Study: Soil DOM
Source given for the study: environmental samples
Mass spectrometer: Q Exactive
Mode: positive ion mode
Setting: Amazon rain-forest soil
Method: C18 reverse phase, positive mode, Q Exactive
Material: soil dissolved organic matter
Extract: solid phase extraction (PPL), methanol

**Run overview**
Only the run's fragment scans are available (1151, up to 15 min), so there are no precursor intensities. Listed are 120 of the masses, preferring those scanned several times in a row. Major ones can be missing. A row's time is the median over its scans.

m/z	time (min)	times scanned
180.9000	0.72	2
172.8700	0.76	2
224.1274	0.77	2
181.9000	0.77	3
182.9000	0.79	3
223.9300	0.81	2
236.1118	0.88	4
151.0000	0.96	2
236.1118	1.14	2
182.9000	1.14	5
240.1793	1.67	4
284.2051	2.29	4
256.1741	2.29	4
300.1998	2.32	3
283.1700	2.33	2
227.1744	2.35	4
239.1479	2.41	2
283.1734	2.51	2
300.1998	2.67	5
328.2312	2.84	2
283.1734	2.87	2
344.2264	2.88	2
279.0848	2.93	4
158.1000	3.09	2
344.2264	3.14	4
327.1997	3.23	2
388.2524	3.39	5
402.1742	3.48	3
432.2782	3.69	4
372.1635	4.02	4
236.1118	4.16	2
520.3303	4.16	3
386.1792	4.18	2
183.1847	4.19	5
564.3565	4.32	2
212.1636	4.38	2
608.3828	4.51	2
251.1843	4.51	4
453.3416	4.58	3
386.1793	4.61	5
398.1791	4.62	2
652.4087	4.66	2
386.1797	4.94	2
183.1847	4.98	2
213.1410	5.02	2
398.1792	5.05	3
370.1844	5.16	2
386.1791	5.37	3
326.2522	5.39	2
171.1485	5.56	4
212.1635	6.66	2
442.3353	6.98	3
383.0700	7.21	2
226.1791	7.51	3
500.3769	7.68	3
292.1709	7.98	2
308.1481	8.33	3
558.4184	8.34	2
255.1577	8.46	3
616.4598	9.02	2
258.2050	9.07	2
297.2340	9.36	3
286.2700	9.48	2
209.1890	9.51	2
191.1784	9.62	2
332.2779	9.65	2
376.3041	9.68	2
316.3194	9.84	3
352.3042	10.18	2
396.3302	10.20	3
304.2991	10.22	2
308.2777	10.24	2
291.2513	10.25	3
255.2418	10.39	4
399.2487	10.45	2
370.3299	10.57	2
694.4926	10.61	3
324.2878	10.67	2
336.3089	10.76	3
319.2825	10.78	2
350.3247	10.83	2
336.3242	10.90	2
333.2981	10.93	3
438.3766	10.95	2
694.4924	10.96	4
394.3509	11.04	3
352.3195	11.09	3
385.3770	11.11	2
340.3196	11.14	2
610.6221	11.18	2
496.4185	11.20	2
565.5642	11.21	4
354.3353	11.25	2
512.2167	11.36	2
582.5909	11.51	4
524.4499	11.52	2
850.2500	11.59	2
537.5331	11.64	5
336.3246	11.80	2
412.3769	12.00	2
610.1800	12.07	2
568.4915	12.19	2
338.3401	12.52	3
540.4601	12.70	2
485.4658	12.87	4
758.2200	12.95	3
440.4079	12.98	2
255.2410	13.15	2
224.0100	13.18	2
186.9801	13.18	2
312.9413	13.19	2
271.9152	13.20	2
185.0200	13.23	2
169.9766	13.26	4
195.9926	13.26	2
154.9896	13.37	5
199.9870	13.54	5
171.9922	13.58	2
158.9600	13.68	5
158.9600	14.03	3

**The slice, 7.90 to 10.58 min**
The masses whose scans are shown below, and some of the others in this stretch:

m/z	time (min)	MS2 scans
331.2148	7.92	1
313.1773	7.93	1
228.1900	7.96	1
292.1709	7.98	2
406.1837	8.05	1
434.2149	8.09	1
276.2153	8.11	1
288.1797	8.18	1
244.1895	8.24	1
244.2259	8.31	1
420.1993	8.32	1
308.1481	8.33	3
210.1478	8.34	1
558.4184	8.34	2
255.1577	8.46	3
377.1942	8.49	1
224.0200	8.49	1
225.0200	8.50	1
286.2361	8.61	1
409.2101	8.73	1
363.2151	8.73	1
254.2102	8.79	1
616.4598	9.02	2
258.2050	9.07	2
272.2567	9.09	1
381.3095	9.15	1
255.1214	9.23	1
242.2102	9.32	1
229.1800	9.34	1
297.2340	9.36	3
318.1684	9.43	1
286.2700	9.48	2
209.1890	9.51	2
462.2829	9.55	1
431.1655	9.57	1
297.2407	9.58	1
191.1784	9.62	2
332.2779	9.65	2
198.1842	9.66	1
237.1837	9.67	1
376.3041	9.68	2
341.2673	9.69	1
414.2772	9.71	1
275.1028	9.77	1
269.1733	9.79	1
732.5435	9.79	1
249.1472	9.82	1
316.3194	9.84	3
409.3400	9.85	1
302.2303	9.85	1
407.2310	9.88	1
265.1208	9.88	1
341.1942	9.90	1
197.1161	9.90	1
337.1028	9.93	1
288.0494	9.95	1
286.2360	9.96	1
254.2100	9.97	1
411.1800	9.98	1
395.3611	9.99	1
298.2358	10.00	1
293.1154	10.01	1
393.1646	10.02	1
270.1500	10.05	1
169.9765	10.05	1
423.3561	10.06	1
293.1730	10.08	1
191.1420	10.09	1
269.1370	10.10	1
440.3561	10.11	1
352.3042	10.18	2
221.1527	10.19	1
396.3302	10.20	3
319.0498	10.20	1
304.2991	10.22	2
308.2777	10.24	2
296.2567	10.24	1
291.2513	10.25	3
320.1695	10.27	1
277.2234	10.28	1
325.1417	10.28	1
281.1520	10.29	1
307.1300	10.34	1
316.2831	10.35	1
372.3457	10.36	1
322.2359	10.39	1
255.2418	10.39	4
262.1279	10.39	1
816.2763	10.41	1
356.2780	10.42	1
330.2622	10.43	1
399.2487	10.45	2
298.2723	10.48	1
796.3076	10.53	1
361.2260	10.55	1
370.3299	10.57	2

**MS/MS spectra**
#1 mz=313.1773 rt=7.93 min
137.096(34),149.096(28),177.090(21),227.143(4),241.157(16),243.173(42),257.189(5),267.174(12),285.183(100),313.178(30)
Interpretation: Ion formula probably C20H25O3+. Confidence 0.78.
Assigned peaks:
137.096 C9H13O+
149.096 C10H13O+
177.090 C11H13O2+
227.143 C16H19O+ (C4H6O2 lost)
241.157 C17H21O+ (C3H4O2 lost)
243.173 C17H23O+ (C3H2O2 lost)
257.189 C18H25O+ (C2O2 lost)
267.174 C19H23O+ (CH2O2 lost)
285.183 C19H25O2+ (CO lost)
313.178 C20H25O3+ (precursor)

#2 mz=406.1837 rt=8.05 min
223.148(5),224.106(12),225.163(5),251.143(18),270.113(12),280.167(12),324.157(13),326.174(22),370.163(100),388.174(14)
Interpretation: Ion C21H28NO7+, likely [M+H]+ of C21H27NO7; structure open. Confidence 0.86.
Assigned peaks:
224.106 C15H14NO+
225.163 C17H21+
251.143 C18H19O+
324.157 C20H22NO3+
326.174 C20H24NO3+ (CH4O4 lost)
370.163 C21H24NO5+ (2 H2O lost)
388.174 C21H26NO6+ (H2O lost)

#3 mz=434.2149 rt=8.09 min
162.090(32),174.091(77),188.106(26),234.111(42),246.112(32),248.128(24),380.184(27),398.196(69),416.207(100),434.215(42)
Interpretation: Ion C23H32NO7+, likely [M+H]+ of C23H31NO7; structure open. Confidence 0.79.
Assigned peaks:
162.090 C10H12NO+
174.091 C11H12NO+
188.106 C12H14NO+
234.111 C13H16NO3+
246.112 C14H16NO3+
248.128 C14H18NO3+
380.184 C23H26NO4+ (3 H2O lost)
398.196 C23H28NO5+ (2 H2O lost)
434.215 C23H32NO7+ (precursor)

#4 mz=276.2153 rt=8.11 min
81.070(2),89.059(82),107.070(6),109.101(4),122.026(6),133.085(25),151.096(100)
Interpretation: Ion formula probably C14H30NO4+. Confidence 0.83.
Assigned peaks:
107.070 C4H11O3+
109.101 C8H13+
151.096 C6H15O4+

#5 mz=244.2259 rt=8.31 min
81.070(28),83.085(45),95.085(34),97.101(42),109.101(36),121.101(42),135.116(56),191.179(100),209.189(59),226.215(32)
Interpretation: The ion is C14H30NO2+. Confidence 1.00.
Assigned peaks:
81.070 C6H9+
83.085 C6H11+
95.085 C7H11+
97.101 C7H13+
109.101 C8H13+
121.101 C9H13+
191.179 C14H23+ (2 H2O + NH3 lost)
209.189 C14H25O+ (H2O + NH3 lost)
226.215 C14H28NO+ (H2O lost)
Possible structures for C14H29NO2 [M+H]+ (probability):
3-hydroxytetradecanamide, CCCCCCCCCCCC(O)CC(N)=O: 0.20
none of these: 0.80

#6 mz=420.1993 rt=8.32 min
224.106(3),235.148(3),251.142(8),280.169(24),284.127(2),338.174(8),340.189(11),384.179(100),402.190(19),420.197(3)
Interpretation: Ion C22H30NO7+, likely [M+H]+ of C22H29NO7; structure open. Confidence 0.90.
Assigned peaks:
251.142 C18H19O+
280.169 C19H22NO+
338.174 C21H24NO3+
340.189 C21H26NO3+ (CH4O4 lost)
384.179 C22H26NO5+ (2 H2O lost)
402.190 C22H28NO6+ (H2O lost)
420.197 C22H30NO7+ (precursor)

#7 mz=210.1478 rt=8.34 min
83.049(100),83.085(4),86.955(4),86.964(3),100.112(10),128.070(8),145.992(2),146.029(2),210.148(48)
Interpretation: The ion is C12H20NO2+. Confidence 1.00.
Assigned peaks:
83.049 C5H7O+
100.112 C6H14N+
128.070 C6H10NO2+ (C6H10 lost)
210.148 C12H20NO2+ (precursor)

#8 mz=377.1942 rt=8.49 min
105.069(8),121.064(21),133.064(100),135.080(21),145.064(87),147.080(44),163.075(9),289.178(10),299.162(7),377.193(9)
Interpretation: Ion C21H29O6+, likely [M+H]+ of C21H28O6; structure open. Confidence 0.77.
Assigned peaks:
105.069 C8H9+
121.064 C8H9O+
133.064 C9H9O+
135.080 C9H11O+
145.064 C10H9O+
147.080 C10H11O+
163.075 C10H11O2+
289.178 C18H25O3+ (C3H4O3 lost)
299.162 C19H23O3+ (C2H6O3 lost)
377.193 C21H29O6+ (precursor)

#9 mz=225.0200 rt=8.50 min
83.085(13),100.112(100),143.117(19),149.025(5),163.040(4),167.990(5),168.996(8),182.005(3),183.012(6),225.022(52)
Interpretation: Not annotated.

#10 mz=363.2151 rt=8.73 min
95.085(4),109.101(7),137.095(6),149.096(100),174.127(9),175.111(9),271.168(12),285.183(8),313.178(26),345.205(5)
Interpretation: Ion C21H31O5+, likely [M+H]+ of C21H30O5; structure open. Confidence 0.87.
Assigned peaks:
95.085 C7H11+
109.101 C8H13+
137.095 C9H13O+
149.096 C10H13O+
175.111 C12H15O+
271.168 C18H23O2+ (C3H8O3 lost)
285.183 C19H25O2+ (C2H6O3 lost)
313.178 C20H25O3+
345.205 C21H29O4+ (H2O lost)

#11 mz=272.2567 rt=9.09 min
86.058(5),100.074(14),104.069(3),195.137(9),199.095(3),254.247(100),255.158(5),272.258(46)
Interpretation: Losses from the precursor: H2O to 254.247. Tentative formulas, best first: C16H34NO2+ 0.81. Top candidate: [M+H]+ of C16H33NO2.

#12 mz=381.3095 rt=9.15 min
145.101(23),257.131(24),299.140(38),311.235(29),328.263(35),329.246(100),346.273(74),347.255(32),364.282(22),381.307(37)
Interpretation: Ion formula probably C22H41N2O3+. This spectrum alone may not be enough to confirm it.

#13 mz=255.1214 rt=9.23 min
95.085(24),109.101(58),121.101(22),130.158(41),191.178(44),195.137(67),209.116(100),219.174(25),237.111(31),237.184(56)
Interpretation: Ion C13H19O5+, likely [M+H]+ of C13H18O5; structure open. Confidence 0.94.
Assigned peaks:
95.085 C7H11+
109.101 C8H13+
121.101 C9H13+
209.116 C12H17O3+ (CH2O2 lost)
237.111 C13H17O4+ (H2O lost)

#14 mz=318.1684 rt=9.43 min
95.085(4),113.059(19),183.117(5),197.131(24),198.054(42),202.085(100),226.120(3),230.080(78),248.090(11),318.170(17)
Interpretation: The ion is C18H24NO4+. Confidence 0.97.
Assigned peaks:
95.085 C7H11+
113.059 C6H9O2+
183.117 C14H15+
197.131 C15H17+
202.085 C12H12NO2+
230.080 C13H12NO3+ (C5H12O lost)
318.170 C18H24NO4+ (precursor)

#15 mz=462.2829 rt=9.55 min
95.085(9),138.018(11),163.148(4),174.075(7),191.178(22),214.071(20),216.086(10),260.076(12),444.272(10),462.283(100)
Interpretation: Ion C26H40NO6+, likely [M+H]+ of C26H39NO6; structure open. Confidence 0.75.
Assigned peaks:
95.085 C7H11+
138.018 C6H4NO3+
163.148 C12H19+
174.075 C7H12NO4+
191.178 C14H23+
214.071 C9H12NO5+
216.086 C9H14NO5+
444.272 C26H38NO5+ (H2O lost)
462.283 C26H40NO6+ (precursor)

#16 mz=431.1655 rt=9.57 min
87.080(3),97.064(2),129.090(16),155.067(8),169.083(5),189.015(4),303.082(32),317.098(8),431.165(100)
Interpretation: Ion C21H28NaO8+, likely [M+Na]+ of C21H28O8; structure open. Confidence 0.99. Likely class: Carboxylic acids and derivatives.
Assigned peaks:
87.080 C5H11O+
97.064 C6H9O+
129.090 C7H13O2+
155.067 C6H12NaO3+
169.083 C7H14NaO3+
189.015 C8H6NaO4+
303.082 C14H16NaO6+
317.098 C15H18NaO6+
431.165 C21H28NaO8+ (precursor)

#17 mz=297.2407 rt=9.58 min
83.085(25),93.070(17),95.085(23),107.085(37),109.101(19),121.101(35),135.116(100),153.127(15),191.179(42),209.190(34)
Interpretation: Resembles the [M+H]+ spectrum of FA 14:1 methyl ester (m/z 241.2162); the precursor differs by +C3H4O. So [M+H]+ of C18H32O3. The link is tentative.
Assigned peaks:
83.085 C6H11+
93.070 C7H9+
95.085 C7H11+
107.085 C8H11+
109.101 C8H13+
121.101 C9H13+
135.116 C10H15+
153.127 C10H17O+
191.179 C14H23+
209.190 C14H25O+ (C4H8O2 lost)

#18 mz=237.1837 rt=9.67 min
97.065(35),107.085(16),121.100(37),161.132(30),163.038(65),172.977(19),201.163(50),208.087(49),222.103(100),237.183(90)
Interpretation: Ion C15H25O2+, likely [M+H]+ of C15H24O2; structure open.

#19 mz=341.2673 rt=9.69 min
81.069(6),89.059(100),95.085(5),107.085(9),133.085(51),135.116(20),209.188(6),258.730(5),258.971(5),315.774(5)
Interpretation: Ion C20H37O4+, likely [M+H]+ of C20H36O4; structure open. Confidence 0.75.
Assigned peaks:
81.069 C6H9+
95.085 C7H11+
107.085 C8H11+
135.116 C10H15+
209.188 C14H25O+

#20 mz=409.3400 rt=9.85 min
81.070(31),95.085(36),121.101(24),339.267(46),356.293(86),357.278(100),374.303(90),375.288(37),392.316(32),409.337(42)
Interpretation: Ion formula probably C24H45N2O3+. Confidence 0.81.
Assigned peaks:
81.070 C6H9+
95.085 C7H11+
121.101 C9H13+
356.293 C24H38NO+ (2 H2O + NH3 lost)
374.303 C24H40NO2+ (H2O + NH3 lost)
409.337 C24H45N2O3+ (precursor)

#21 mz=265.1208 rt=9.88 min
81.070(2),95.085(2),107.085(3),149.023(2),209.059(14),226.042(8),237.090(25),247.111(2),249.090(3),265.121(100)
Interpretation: Ion C18H17O2+, likely [M+H]+ of C18H16O2; structure open. Confidence 0.81.
Assigned peaks:
81.070 C6H9+
95.085 C7H11+
107.085 C8H11+
209.059 C14H9O2+ (C4H8 lost)
237.090 C16H13O2+ (C2H4 lost)
247.111 C18H15O+ (H2O lost)
249.090 C17H13O2+ (CH4 lost)
265.121 C18H17O2+ (precursor)
Possible structures for C18H16O2 [M+H]+ (probability):
1,2-diethylanthracene-9,10-dione, CCc1ccc2c(c1CC)C(=O)c1ccccc1C2=O: 0.12
1,3-diethylanthracene-9,10-dione, CCc1cc(CC)c2c(c1)C(=O)c1ccccc1C2=O: 0.04
2,3-diethylanthracene-9,10-dione, CCc1cc2c(cc1CC)C(=O)c1ccccc1C2=O: 0.04
none of these: 0.80

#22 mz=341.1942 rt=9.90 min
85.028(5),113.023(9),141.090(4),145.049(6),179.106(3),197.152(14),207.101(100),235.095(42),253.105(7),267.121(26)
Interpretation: Ion C18H29O6+, likely [M+H]+ of C18H28O6; structure open. Confidence 0.90.
Assigned peaks:
85.028 C4H5O2+
113.023 C5H5O3+
145.049 C6H9O4+
197.152 C12H21O2+
207.101 C12H15O3+
253.105 C13H17O5+ (C5H12O lost)
267.121 C14H19O5+ (C4H10O lost)

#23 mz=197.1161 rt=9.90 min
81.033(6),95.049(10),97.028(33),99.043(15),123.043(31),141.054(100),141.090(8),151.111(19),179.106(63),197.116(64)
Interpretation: The ion is C11H17O3+. Confidence 1.00.
Assigned peaks:
81.033 C5H5O+
95.049 C6H7O+
97.028 C5H5O2+
99.043 C5H7O2+ (C6H10O lost)
123.043 C7H7O2+ (C4H10O lost)
141.054 C7H9O3+ (C4H8 lost)
141.090 C8H13O2+ (C3H4O lost)
151.111 C10H15O+ (CH2O2 lost)
179.106 C11H15O2+ (H2O lost)
197.116 C11H17O3+ (precursor)

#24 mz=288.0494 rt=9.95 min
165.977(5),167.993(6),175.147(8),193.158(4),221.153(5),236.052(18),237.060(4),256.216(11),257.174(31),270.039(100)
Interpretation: Tentatively 2-(1,3-benzothiazol-2-ylsulfanyl)-1-phenylethanol, OC(CSc1nc2ccccc2s1)c1ccccc1 (C15H13NOS2, [M+H]+). Confidence 0.60. Likely class: Benzothiazoles.
Assigned peaks:
165.977 C7H4NS2+
167.993 C7H6NS2+
236.052 C15H10NS+
270.039 C15H12NS2+ (H2O lost)
Possible structures for C15H13NOS2 [M+H]+ (probability):
2-(1,3-benzothiazol-2-ylsulfanyl)-1-phenylethanol, OC(CSc1nc2ccccc2s1)c1ccccc1: 0.60
none of these: 0.40

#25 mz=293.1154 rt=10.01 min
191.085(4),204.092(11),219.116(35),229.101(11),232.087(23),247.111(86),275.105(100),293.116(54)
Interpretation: Ion C19H17O3+, likely [M+H]+ of C19H16O3; structure open. Confidence 0.85.
Assigned peaks:
191.085 C15H11+
204.092 C16H12+•
219.116 C17H15+ (C2H2O3 lost)
229.101 C18H13+ (CH2O2 + H2O lost)
232.087 C17H12O+•
247.111 C18H15O+ (CH2O2 lost)
275.105 C19H15O2+ (H2O lost)
293.116 C19H17O3+ (precursor)

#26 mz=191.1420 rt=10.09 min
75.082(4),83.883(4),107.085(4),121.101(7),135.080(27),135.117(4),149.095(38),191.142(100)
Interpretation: The ion is C13H19O+. May be an in-source fragment. Confidence 0.99.
Assigned peaks:
107.085 C8H11+ (C5H8O lost)
121.101 C9H13+ (C4H6O lost)
135.080 C9H11O+ (C4H8 lost)
135.117 C10H15+ (C3H4O lost)
149.095 C10H13O+ (C3H6 lost)
191.142 C13H19O+ (precursor)

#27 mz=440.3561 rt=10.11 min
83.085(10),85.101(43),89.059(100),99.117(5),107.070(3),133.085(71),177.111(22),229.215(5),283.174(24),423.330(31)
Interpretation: Ion C22H50NO7+, likely [M+NH4]+ of C22H46O7; structure open. Confidence 1.00. Likely class: Organooxygen compounds.
Assigned peaks:
83.085 C6H11+
85.101 C6H13+
89.059 C4H9O2+
99.117 C7H15+
133.085 C6H13O3+
177.111 C8H17O4+
229.215 C14H29O2+
283.174 C12H27O7+
423.330 C22H47O7+ (NH3 lost)
Possible structures for C22H46O7 [M+NH4]+ (probability):
CCCCCCCCCCOCCOCCOCCOCCOCCOCCO: 0.45
CC(C)CCCCCCCOCCOCCOCCOCCOCCOCCO: 0.06
none of these: 0.49

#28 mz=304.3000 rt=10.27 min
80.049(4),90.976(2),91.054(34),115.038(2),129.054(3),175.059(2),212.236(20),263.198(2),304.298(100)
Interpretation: Benzododecinium, CCCCCCCCCCCC[N+](C)(C)Cc1ccccc1 or a close isomer (C21H38N, [M]+). Confidence 0.96. Likely class: Benzene and substituted derivatives.
Assigned peaks:
80.049 C5H6N+
91.054 C7H7+
212.236 C14H30N+ (C7H8 lost)
304.298 C21H38N+ (precursor)

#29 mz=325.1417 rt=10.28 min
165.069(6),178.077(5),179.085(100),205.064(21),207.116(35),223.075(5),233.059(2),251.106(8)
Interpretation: Ion C20H21O4+, likely [M+H]+ of C20H20O4; structure open. Confidence 0.96.
Assigned peaks:
165.069 C13H9+
179.085 C14H11+
205.064 C15H9O+
207.116 C16H15+
223.075 C15H11O2+
251.106 C17H15O2+ (C3H6O2 lost)

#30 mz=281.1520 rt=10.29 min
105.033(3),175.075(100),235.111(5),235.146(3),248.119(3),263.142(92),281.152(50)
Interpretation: Ion C19H21O2+, likely [M+H]+ of C19H20O2; structure open. Confidence 0.84.
Assigned peaks:
175.075 C11H11O2+
235.111 C17H15O+ (C2H6O lost)
263.142 C19H19O+ (H2O lost)
281.152 C19H21O2+ (precursor)

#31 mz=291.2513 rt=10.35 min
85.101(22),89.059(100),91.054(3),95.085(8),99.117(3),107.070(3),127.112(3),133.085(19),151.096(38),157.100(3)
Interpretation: Ion C16H35O4+, likely [M+H]+ of C16H34O4; structure open. Confidence 0.98. Likely class: Organooxygen compounds.
Assigned peaks:
85.101 C6H13+
95.085 C7H11+
151.096 C6H15O4+

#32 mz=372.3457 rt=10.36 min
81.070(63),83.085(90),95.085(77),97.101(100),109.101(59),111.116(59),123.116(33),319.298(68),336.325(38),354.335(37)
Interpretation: The ion is C22H46NO3+. Confidence 1.00.
Assigned peaks:
81.070 C6H9+
83.085 C6H11+
95.085 C7H11+
97.101 C7H13+
109.101 C8H13+
111.116 C8H15+
123.116 C9H15+
319.298 C22H39O+ (2 H2O + NH3 lost)
336.325 C22H42NO+ (2 H2O lost)
354.335 C22H44NO2+ (H2O lost)

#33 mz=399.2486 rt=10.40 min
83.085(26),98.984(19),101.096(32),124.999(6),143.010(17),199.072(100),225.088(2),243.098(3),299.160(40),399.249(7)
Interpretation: Tri(butoxyethyl)phosphate, C18H39O7P, [M+H]+, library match (level 2). SMILES CCCCOCCOP(=O)(OCCOCCCC)OCCOCCCC. Class: Organic acids and derivatives / Organic phosphoric acids and derivatives.
Assigned peaks:
83.085 C6H11+
98.984 H4O4P+
101.096 C6H13O+ from *CCOCCCC
124.999 C2H6O4P+
143.010 C2H8O5P+
199.072 C6H16O5P+
225.088 C8H18O5P+
243.098 C8H20O6P+
299.160 C12H28O6P+ from *OP(=O)(OCCOCCCC)OCCOCCCC
399.249 C18H40O7P+ (precursor)

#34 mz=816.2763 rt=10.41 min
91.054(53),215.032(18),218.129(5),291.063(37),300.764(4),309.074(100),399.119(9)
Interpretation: Ion formula probably C50H42NO10+. Confidence 0.67.
Assigned peaks:
91.054 C7H7+
215.032 C12H7O4+
309.074 C18H13O5+
Possible structures for C50H38O10 [M+NH4]+ (probability):
O=C(Cc1ccccc1)Oc1c(OC(=O)Cc2ccccc2)c(-c2ccc(O)cc2)c(OC(=O)Cc2ccccc2)c(OC(=O)Cc2ccccc2)c1-c1ccc(O)cc1: 0.45
none of these: 0.55

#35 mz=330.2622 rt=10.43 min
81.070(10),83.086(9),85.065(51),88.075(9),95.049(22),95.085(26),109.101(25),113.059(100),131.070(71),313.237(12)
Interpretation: The ion is C18H36NO4+. Confidence 1.00.
Assigned peaks:
81.070 C6H9+
83.086 C6H11+
85.065 C5H9O+
95.049 C6H7O+
95.085 C7H11+
109.101 C8H13+
113.059 C6H9O2+
131.070 C6H11O3+
313.237 C18H33O4+ (NH3 lost)

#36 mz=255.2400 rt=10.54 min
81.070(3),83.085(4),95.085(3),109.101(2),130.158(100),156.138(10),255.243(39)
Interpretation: Fragments with one fitting formula: 130.158 C8H20N+.

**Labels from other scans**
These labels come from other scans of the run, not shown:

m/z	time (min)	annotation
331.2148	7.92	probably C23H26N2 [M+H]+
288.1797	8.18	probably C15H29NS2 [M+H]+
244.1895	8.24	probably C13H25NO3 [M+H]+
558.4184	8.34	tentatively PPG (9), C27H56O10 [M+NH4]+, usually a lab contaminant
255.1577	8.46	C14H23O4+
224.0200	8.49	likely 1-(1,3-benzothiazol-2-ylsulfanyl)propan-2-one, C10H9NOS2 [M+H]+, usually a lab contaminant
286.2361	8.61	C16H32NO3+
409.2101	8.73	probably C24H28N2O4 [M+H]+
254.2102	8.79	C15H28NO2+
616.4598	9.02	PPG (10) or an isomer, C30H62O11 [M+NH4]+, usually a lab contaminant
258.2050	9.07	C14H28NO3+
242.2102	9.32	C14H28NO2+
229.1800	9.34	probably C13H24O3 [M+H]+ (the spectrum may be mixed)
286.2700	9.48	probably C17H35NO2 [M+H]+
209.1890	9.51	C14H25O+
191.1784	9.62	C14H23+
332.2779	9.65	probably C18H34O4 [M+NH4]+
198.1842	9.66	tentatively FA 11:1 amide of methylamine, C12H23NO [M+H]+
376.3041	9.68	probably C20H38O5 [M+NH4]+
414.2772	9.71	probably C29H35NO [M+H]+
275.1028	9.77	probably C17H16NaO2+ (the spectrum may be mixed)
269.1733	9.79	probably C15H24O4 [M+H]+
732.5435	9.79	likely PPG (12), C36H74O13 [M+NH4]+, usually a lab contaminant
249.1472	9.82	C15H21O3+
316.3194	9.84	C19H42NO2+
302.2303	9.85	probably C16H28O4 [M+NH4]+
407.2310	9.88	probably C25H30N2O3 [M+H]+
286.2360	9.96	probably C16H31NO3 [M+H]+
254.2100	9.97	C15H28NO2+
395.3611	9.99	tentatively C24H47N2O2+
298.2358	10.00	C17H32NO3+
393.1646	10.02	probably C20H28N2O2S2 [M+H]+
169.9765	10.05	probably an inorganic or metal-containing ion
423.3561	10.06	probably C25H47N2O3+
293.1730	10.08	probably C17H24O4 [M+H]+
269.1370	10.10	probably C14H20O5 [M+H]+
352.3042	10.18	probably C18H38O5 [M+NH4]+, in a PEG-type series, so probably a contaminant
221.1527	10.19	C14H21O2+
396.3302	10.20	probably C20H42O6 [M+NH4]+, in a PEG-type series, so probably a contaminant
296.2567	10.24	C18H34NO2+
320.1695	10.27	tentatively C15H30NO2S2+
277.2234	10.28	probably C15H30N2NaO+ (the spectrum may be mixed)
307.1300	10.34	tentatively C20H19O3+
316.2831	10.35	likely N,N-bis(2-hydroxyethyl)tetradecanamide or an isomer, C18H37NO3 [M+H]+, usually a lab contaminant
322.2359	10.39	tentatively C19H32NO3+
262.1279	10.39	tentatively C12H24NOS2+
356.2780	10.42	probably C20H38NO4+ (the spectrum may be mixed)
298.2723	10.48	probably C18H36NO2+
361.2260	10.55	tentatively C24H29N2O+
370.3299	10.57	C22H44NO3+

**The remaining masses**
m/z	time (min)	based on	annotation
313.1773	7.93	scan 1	tentatively C20H25O3+
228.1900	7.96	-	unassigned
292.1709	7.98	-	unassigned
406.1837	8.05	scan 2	probably C21H27NO7 [M+H]+
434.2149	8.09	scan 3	probably C23H31NO7 [M+H]+
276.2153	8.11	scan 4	tentatively C14H30NO4+
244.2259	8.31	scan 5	C14H30NO2+
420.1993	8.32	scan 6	probably C22H29NO7 [M+H]+
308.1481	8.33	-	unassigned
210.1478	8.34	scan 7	C12H20NO2+
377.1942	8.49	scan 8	probably C21H28O6 [M+H]+
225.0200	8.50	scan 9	unassigned
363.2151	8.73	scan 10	probably C21H30O5 [M+H]+
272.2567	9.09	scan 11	unassigned
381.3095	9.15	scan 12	tentatively C22H41N2O3+
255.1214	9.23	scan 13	probably C13H18O5 [M+H]+
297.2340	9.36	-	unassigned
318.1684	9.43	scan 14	C18H24NO4+
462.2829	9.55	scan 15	probably C26H39NO6 [M+H]+
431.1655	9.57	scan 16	probably C21H28O8 [M+Na]+
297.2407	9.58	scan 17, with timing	probably [M+H-H2O]+ of the molecule that gives 332.2779 (C18H34O4)
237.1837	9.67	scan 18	probably C15H24O2 [M+H]+
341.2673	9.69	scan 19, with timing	probably [M+H-H2O]+ of the molecule that gives 376.3041 (C20H38O5)
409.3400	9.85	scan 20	tentatively C24H45N2O3+
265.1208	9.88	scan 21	probably C18H16O2 [M+H]+
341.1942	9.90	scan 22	probably C18H28O6 [M+H]+
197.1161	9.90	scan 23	C11H17O3+
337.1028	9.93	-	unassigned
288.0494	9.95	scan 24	tentatively 2-(1,3-benzothiazol-2-ylsulfanyl)-1-phenylethanol, C15H13NOS2 [M+H]+
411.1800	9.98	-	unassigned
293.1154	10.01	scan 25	probably C19H16O3 [M+H]+
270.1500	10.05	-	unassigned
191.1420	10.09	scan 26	C13H19O+
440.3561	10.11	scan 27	probably C22H46O7 [M+NH4]+, in a PEG-type series, so probably a contaminant
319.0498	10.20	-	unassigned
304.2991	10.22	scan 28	Benzododecinium or an isomer, C21H38N [M]+, usually a lab contaminant
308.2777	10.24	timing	probably [M+NH4]+ of the molecule that gives 291.2513 (C16H34O4)
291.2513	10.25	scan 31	probably C16H34O4 [M+H]+
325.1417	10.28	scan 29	probably C20H20O4 [M+H]+
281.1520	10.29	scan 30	probably C19H20O2 [M+H]+
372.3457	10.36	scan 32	C22H46NO3+
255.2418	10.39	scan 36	unassigned
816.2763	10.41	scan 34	tentatively C50H42NO10+
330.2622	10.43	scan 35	C18H36NO4+
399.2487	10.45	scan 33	putatively Tri(butoxyethyl)phosphate, C18H39O7P [M+H]+, usually a lab contaminant
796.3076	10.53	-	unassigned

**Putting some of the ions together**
- At 9.65 min, 2 masses probably come from one molecule, C18H34O4: 332.2779 [M+NH4]+ and 297.2407 [M+H-H2O]+.
- At 9.68 min, 2 masses probably come from one molecule, C20H38O5: 376.3041 [M+NH4]+ and 341.2673 [M+H-H2O]+.
- At 10.25 min, 2 masses probably come from one molecule, C16H34O4: 291.2513 [M+H]+ and 308.2777 [M+NH4]+.